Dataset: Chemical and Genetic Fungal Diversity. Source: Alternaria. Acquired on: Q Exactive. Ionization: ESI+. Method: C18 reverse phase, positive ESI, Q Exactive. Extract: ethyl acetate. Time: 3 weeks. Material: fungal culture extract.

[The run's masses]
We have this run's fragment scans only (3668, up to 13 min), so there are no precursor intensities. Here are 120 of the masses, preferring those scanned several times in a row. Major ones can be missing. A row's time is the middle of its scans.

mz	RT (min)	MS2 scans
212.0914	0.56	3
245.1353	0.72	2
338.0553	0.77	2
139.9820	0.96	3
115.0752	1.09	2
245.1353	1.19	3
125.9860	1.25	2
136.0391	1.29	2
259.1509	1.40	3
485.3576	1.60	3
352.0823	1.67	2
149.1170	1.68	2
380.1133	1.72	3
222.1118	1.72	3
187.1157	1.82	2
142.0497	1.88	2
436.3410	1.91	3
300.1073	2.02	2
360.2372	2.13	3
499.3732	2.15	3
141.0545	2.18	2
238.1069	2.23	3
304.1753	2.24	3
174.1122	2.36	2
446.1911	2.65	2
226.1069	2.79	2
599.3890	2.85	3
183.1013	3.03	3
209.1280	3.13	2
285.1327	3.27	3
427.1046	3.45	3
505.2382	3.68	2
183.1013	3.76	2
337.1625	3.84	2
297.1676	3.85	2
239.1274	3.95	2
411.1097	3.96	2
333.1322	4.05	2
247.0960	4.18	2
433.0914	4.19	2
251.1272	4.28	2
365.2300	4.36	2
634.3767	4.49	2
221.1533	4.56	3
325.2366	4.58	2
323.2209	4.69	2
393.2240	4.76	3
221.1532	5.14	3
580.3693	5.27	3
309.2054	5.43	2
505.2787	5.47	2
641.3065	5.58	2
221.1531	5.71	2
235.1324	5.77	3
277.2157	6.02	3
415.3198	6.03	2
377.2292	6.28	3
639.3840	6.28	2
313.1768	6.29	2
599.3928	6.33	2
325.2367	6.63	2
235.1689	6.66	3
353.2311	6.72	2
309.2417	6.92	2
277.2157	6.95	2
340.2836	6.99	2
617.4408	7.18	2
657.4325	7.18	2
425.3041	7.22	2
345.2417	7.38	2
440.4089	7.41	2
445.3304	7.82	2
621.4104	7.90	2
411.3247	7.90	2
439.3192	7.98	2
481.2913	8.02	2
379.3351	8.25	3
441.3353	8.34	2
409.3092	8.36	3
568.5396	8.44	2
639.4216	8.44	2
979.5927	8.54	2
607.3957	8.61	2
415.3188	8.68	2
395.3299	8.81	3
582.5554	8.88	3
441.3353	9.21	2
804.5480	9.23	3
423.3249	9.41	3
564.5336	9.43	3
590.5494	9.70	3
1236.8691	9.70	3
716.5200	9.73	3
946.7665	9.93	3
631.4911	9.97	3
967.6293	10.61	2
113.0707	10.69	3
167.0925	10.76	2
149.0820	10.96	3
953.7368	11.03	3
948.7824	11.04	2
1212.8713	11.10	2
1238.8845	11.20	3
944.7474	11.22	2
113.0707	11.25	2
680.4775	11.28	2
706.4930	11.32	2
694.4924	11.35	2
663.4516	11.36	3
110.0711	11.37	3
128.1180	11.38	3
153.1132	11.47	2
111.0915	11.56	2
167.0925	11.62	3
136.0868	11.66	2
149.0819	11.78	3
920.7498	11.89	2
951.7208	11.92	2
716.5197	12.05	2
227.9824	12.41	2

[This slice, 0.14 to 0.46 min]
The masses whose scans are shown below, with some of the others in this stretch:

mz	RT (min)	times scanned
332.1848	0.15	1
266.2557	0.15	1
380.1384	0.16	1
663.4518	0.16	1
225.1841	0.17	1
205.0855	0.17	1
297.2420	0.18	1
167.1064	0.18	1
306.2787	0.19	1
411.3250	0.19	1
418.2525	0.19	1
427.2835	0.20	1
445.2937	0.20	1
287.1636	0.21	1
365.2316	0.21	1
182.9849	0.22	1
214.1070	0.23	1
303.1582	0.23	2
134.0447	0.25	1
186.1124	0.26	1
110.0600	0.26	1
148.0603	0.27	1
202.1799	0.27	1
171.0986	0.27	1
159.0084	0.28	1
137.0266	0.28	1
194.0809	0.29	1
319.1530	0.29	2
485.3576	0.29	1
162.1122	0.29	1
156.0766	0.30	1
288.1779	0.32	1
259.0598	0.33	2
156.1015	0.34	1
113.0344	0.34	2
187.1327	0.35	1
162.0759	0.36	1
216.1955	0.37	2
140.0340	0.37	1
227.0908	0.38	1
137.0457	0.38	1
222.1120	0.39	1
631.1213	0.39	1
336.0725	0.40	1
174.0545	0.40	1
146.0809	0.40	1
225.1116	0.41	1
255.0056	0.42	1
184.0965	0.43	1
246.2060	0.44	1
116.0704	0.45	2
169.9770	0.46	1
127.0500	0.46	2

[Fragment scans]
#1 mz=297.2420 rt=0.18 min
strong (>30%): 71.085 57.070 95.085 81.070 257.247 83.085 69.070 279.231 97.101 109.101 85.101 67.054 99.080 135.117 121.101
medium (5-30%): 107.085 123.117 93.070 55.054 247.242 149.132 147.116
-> Composition C18H33O3+; not identified further. Possibly formed in the source.
Fragment ions:
279.231 = C18H31O2+
149.132 = C11H17+
147.116 = C11H15+
135.117 = C10H15+
123.117 = C9H15+
109.101 = C8H13+
107.085 = C8H11+
99.080 = C6H11O+
97.101 = C7H13+
95.085 = C7H11+
93.070 = C7H9+
85.101 = C6H13+
83.085 = C6H11+
81.070 = C6H9+
71.085 = C5H11+
69.070 = C5H9+
67.054 = C5H7+
57.070 = C4H9+
55.054 = C4H7+

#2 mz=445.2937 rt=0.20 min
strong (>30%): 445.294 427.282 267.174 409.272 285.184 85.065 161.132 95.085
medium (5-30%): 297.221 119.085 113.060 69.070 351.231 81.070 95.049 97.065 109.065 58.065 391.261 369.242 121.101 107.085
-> Composition C27H41O5+; not identified further.
Fragment ions:
445.294 = C27H41O5+ precursor
427.282 = C27H39O4+
409.272 = C27H37O3+
369.242 = C24H33O3+
351.231 = C24H31O2+
297.221 = C21H29O+
285.184 = C19H25O2+
267.174 = C19H23O+
161.132 = C12H17+
119.085 = C9H11+
113.060 = C6H9O2+
109.065 = C7H9O+
107.085 = C8H11+
97.065 = C6H9O+
95.085 = C7H11+
95.049 = C6H7O+
85.065 = C5H9O+
81.070 = C6H9+
69.070 = C5H9+

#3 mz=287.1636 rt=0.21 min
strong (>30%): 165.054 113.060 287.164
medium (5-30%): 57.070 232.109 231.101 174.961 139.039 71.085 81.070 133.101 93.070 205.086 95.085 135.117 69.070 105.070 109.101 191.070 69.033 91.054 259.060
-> Composition C18H23O3+; not identified further.
Fragment ions:
287.164 = C18H23O3+ precursor
232.109 = C14H16O3+•
231.101 = C14H15O3+
205.086 = C12H13O3+
191.070 = C11H11O3+
165.054 = C9H9O3+
139.039 = C7H7O3+
135.117 = C10H15+
133.101 = C10H13+
113.060 = C6H9O2+
109.101 = C8H13+
105.070 = C8H9+
95.085 = C7H11+
93.070 = C7H9+
91.054 = C7H7+
81.070 = C6H9+
71.085 = C5H11+
69.070 = C5H9+
69.033 = C4H5O+
57.070 = C4H9+
Possible structures (probability):
7% COc1cc(C2C(C)C=CC3CC=CCC32)oc(=O)c1C as [M+H]+ (in silico)
5% prosolanapyrone II, CC=CC=CCCCCC=Cc1cc(OC)c(CO)c(=O)o1 as [M+H-H2O]+
88% something else

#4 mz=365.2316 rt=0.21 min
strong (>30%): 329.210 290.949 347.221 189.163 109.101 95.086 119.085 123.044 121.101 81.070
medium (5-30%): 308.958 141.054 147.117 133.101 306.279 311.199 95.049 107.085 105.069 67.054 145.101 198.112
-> Ion C21H33O5+, likely [M+H]+ of C21H32O5; structure open.
Fragment ions:
347.221 = C21H31O4+
329.210 = C21H29O3+
311.199 = C21H27O2+
189.163 = C14H21+
147.117 = C11H15+
145.101 = C11H13+
141.054 = C7H9O3+
133.101 = C10H13+
123.044 = C7H7O2+
119.085 = C9H11+
109.101 = C8H13+
107.085 = C8H11+
105.069 = C8H9+
95.086 = C7H11+
95.049 = C6H7O+
81.070 = C6H9+
67.054 = C5H7+

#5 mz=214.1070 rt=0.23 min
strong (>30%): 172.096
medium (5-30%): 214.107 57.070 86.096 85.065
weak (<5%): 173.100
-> Composition C10H16NO4+; not identified further.
Fragment ions:
214.107 = C10H16NO4+ precursor
172.096 = C8H14NO3+
86.096 = C5H12N+
85.065 = C5H9O+
57.070 = C4H9+

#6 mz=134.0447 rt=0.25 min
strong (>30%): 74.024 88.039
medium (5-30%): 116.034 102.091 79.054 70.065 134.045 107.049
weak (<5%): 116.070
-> [M+H]+ of C4H7NO4: Aspartic acid, NC(CC(=O)O)C(=O)O. Class: Carboxylic acids and derivatives.
Fragment ions:
134.045 = C4H8NO4+ precursor
116.034 = C4H6NO3+
88.039 = C3H6NO2+
74.024 = C2H4NO2+
Possible structures for C4H7NO4 [M+H]+ (probability):
94% Aspartic acid, NC(CC(=O)O)C(=O)O
6% something else

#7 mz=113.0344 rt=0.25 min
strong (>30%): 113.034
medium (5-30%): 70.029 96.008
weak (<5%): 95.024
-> Composition C4H5N2O2+; not identified further. Class: Diazines.
Fragment ions:
113.034 = C4H5N2O2+ precursor
96.008 = C4H2NO2+
95.024 = C4H3N2O+
70.029 = C3H4NO+

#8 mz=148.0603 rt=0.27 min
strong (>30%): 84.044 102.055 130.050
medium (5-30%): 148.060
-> [M+H]+, C5H9NO4, NC(CCC(=O)O)C(=O)O, glutamic acid [level 2]. Compound class: Carboxylic acids and derivatives.
Fragment ions:
148.060 = C5H10NO4+ precursor
130.050 = C5H8NO3+
102.055 = C4H8NO2+
84.044 = C4H6NO+

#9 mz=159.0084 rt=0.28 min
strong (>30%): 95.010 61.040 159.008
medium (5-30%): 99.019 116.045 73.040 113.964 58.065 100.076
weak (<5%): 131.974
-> [M+Na]+ of C4H8O3S; best candidate, uncertain: 3-methylsulfinylpropanoic acid, C[S+]([O-])CCC(=O)O. Class: Sulfoxides. This ion alone may not settle the call.
Fragment ions:
159.008 = C4H8NaO3S+ precursor
95.010 = C3H4NaO2+

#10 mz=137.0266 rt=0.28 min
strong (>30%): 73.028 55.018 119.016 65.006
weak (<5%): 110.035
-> Appears at about the same time as scan 9, and the two masses fit one molecule, C4H8O3S, as [M+Na]+ there and [M+H]+ here. Likely 3-methylsulfinylpropanoic acid, C[S+]([O-])CCC(=O)O (C4H8O3S, [M+H]+). Class: Sulfoxides.
Fragment ions:
119.016 = C4H7O2S+
73.028 = C3H5O2+
65.006 = CH5OS+
55.018 = C3H3O+
Possible structures for C4H8O3S [M+H]+ (probability):
72% 3-methylsulfinylpropanoic acid, C[S+]([O-])CCC(=O)O
28% something else

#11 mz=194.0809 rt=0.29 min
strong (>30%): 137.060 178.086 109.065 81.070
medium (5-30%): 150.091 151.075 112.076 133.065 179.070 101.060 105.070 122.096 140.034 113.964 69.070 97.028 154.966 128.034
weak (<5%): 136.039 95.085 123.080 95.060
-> Composition C10H12NO3+; not identified further.
Fragment ions:
151.075 = C9H11O2+
150.091 = C9H12NO+
140.034 = C6H6NO3+
137.060 = C8H9O2+
136.039 = C7H6NO2+
133.065 = C9H9O+
128.034 = C5H6NO3+
123.080 = C8H11O+
122.096 = C8H12N+
112.076 = C6H10NO+
109.065 = C7H9O+
105.070 = C8H9+
101.060 = C5H9O2+
97.028 = C5H5O2+
95.085 = C7H11+
81.070 = C6H9+
69.070 = C5H9+

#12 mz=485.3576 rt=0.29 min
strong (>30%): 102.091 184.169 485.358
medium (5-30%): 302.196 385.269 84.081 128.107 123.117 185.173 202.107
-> Ion C26H49N2O6+, likely [M+H]+ of C26H48N2O6; structure open. Class: Piperidines.
Fragment ions:
485.358 = C26H49N2O6+ precursor
385.269 = C20H37N2O5+
302.196 = C15H28NO5+
202.107 = C9H16NO4+
184.169 = C11H22NO+
128.107 = C7H14NO+
123.117 = C9H15+
102.091 = C5H12NO+
84.081 = C5H10N+
Possible structures for C26H48N2O6 [M+H]+ (probability):
49% CC1(C)CC(OC(=O)CCC(=O)OC2CC(C)(C)N(CCO)C(C)(C)C2)CC(C)(C)N1CCO
5% CCON1C(C)(C)CC(OC(=O)CCC(=O)OC2CC(C)(C)N(OCC)C(C)(C)C2)CC1(C)C
46% something else

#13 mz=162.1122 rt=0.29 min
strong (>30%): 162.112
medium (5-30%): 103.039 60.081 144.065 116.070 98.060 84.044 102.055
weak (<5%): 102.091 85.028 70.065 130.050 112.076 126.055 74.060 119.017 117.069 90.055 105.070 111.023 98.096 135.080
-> Composition C7H16NO3+; not identified further.
Fragment ions:
162.112 = C7H16NO3+ precursor
116.070 = C5H10NO2+
112.076 = C6H10NO+
103.039 = C4H7O3+
102.091 = C5H12NO+
102.055 = C4H8NO2+
98.096 = C6H12N+
98.060 = C5H8NO+
90.055 = C3H8NO2+
85.028 = C4H5O2+
84.044 = C4H6NO+
74.060 = C3H8NO+
70.065 = C4H8N+
60.081 = C3H10N+

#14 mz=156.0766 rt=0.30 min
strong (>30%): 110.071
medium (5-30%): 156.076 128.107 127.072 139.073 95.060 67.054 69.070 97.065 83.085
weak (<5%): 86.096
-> Ion C6H10N3O2+, likely [M+H]+ of C6H9N3O2; structure open.
Fragment ions:
156.076 = C6H10N3O2+ precursor
110.071 = C5H8N3+
95.060 = C5H7N2+
69.070 = C5H9+
67.054 = C5H7+
Possible structures for C6H9N3O2 [M+H]+ (probability):
48% histidine, NC(Cc1c[nH]cn1)C(=O)O
52% something else

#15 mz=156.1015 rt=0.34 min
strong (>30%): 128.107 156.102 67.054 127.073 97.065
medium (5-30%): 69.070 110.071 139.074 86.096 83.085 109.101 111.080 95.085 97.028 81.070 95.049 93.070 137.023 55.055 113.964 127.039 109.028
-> Composition C8H14NO2+; not identified further.
Fragment ions:
156.102 = C8H14NO2+ precursor
139.074 = C8H11O2+
128.107 = C7H14NO+
111.080 = C7H11O+
97.065 = C6H9O+
97.028 = C5H5O2+
95.085 = C7H11+
95.049 = C6H7O+
93.070 = C7H9+
86.096 = C5H12N+
83.085 = C6H11+
81.070 = C6H9+
69.070 = C5H9+
67.054 = C5H7+
55.055 = C4H7+
Possible structures for C8H13NO2 [M+H]+ (probability):
23% Bemegride, CCC1(C)CC(=O)NC(=O)C1
77% something else

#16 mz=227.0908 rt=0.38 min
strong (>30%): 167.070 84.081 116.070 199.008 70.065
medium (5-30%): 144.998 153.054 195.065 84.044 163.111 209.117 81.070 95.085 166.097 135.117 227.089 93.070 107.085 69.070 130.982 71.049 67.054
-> Precursor loses CH4O to 195.065, C2H4O2 to 167.070. By mass alone: 166.097 C8H12N3O+, 153.054 C8H9O3+, 116.070 C5H10NO2+, 107.085 C8H11+, 95.085 C7H11+, 93.070 C7H9+, 84.081 C5H10N+, 84.044 C4H6NO+, 81.070 C6H9+, 71.049 C4H7O+, 70.065 C4H8N+, 69.070 C5H9+, 67.054 C5H7+.

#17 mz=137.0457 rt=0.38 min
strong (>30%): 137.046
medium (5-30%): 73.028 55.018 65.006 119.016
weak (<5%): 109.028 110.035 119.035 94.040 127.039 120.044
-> Ion C5H5N4O+, likely [M+H]+ of C5H4N4O; structure open.

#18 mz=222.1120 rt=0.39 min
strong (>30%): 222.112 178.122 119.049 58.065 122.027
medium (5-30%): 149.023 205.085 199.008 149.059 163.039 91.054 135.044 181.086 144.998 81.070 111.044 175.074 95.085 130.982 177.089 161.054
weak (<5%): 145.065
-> Composition C12H16NO3+; not identified further.
Fragment ions:
222.112 = C12H16NO3+ precursor
205.085 = C12H13O3+
181.086 = C10H13O3+
178.122 = C11H16NO+
163.039 = C9H7O3+
149.059 = C9H9O2+
149.023 = C8H5O3+
145.065 = C10H9O+
135.044 = C8H7O2+
119.049 = C8H7O+
111.044 = C6H7O2+
95.085 = C7H11+
91.054 = C7H7+
81.070 = C6H9+

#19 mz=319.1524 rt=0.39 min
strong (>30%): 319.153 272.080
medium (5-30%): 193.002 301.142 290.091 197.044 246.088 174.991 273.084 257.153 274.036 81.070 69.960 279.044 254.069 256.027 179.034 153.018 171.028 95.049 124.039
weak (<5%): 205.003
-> Composition C18H23O5+; not identified further. A better scan would help confirm this.

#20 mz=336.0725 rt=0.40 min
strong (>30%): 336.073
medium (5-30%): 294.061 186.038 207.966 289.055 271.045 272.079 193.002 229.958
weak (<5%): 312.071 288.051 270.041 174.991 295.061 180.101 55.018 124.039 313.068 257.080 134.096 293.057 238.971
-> Composition C11H15N5NaO4S+; not identified further. This ion alone may not settle the call.

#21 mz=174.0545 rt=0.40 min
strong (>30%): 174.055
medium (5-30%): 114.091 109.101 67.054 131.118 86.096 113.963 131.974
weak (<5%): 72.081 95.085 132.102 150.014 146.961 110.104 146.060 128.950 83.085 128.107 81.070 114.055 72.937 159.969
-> Tentative composition C10H8NO2+. A better scan would help confirm this.

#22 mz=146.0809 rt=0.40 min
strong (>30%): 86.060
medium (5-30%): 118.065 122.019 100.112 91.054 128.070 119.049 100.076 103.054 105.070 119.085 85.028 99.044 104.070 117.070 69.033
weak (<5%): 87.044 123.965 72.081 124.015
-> Ion C6H12NO3+, likely [M+H]+ of C6H11NO3; structure open.
Fragment ions:
128.070 = C6H10NO2+
104.070 = C4H10NO2+
100.076 = C5H10NO+
99.044 = C5H7O2+
87.044 = C4H7O2+
86.060 = C4H8NO+
85.028 = C4H5O2+
72.081 = C4H10N+
69.033 = C4H5O+
Possible structures for C6H11NO3 [M+H]+ (probability):
28% 4-acetamidobutanoate, CC(=O)NCCCC(=O)O
72% something else

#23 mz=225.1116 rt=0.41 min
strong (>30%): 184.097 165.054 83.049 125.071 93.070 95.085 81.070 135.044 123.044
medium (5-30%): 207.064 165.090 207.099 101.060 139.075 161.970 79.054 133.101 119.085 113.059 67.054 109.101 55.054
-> Ion C12H17O4+, likely [M+H]+ of C12H16O4; structure open.
Fragment ions:
165.090 = C10H13O2+
165.054 = C9H9O3+
139.075 = C8H11O2+
135.044 = C8H7O2+
133.101 = C10H13+
123.044 = C7H7O2+
119.085 = C9H11+
113.059 = C6H9O2+
109.101 = C8H13+
101.060 = C5H9O2+
95.085 = C7H11+
93.070 = C7H9+
83.049 = C5H7O+
81.070 = C6H9+
79.054 = C6H7+
67.054 = C5H7+
55.054 = C4H7+

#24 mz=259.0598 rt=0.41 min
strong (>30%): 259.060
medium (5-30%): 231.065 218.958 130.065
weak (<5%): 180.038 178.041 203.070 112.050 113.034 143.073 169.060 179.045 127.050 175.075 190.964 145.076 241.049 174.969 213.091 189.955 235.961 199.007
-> Composition C14H11O5+; not identified further. A better scan would help confirm this.

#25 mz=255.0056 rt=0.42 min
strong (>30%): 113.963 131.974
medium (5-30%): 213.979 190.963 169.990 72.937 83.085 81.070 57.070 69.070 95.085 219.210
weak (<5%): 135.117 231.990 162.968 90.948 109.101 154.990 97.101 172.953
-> Probably not a sample metabolite as such: iron adduct ion, FeC8H11N2O4+.

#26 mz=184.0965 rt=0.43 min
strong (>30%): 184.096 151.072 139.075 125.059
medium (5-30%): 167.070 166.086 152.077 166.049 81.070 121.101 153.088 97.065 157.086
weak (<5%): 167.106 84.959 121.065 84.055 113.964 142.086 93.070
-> Composition C9H14NO3+; not identified further.
Fragment ions:
184.096 = C9H14NO3+ precursor
167.070 = C9H11O3+
166.086 = C9H12NO2+
157.086 = C8H13O3+
142.086 = C7H12NO2+
139.075 = C8H11O2+
125.059 = C7H9O2+
121.065 = C8H9O+
97.065 = C6H9O+
93.070 = C7H9+
81.070 = C6H9+

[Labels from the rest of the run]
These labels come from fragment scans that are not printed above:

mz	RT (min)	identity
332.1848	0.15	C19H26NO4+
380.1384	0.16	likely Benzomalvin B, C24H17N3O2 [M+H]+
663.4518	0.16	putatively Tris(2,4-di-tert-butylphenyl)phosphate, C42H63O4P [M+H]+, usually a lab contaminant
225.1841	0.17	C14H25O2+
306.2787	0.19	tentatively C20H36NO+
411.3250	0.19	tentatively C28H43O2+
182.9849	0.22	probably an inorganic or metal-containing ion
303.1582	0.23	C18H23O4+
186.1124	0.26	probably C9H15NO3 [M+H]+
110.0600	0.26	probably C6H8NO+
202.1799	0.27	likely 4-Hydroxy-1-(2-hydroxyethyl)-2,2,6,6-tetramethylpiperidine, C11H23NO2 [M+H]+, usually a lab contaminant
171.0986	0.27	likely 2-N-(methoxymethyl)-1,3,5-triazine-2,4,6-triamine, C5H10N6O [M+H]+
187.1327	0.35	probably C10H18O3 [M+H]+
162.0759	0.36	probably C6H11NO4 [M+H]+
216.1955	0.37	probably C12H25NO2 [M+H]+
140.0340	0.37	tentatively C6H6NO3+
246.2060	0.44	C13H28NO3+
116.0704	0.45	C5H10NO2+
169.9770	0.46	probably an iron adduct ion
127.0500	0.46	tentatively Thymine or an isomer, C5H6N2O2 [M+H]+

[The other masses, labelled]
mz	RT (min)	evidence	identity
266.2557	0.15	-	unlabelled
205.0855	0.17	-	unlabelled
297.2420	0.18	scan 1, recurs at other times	C18H33O3+ (perhaps background, or a peak's tail)
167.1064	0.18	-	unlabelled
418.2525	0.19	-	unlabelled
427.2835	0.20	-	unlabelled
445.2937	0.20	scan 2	C27H41O5+
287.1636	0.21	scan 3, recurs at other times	C18H23O3+ (perhaps background, or a peak's tail)
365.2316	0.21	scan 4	probably C21H32O5 [M+H]+
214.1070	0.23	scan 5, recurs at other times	C10H16NO4+ (perhaps background, or a peak's tail)
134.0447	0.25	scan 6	Aspartic acid, C4H7NO4 [M+H]+
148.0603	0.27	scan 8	putatively glutamic acid, C5H9NO4 [M+H]+
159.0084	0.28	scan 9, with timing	probably [M+Na]+ of the molecule that gives 137.0266 (likely 3-methylsulfinylpropanoic acid)
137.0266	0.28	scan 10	likely 3-methylsulfinylpropanoic acid, C4H8O3S [M+H]+
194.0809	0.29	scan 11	C10H12NO3+
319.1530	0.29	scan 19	probably C18H23O5+
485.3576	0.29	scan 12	probably C26H48N2O6 [M+H]+
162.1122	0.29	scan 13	C7H16NO3+
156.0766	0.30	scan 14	probably C6H9N3O2 [M+H]+
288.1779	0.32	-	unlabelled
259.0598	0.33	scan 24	probably C14H11O5+
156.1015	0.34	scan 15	C8H14NO2+
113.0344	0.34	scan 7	C4H5N2O2+
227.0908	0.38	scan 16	unlabelled
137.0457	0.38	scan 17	probably C5H4N4O [M+H]+
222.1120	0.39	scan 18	C12H16NO3+
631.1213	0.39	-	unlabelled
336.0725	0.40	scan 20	probably C11H15N5NaO4S+
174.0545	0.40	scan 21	tentatively C10H8NO2+
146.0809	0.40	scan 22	probably C6H11NO3 [M+H]+
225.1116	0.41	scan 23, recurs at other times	probably C12H16O4 [M+H]+ (perhaps background, or a peak's tail)
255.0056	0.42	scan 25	probably an iron adduct ion
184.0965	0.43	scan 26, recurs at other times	C9H14NO3+ (perhaps background, or a peak's tail)

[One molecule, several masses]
- At 0.28 min, 2 masses probably come from one molecule, likely 3-methylsulfinylpropanoic acid (C4H8O3S): 137.0266 [M+H]+ and 159.0084 [M+Na]+.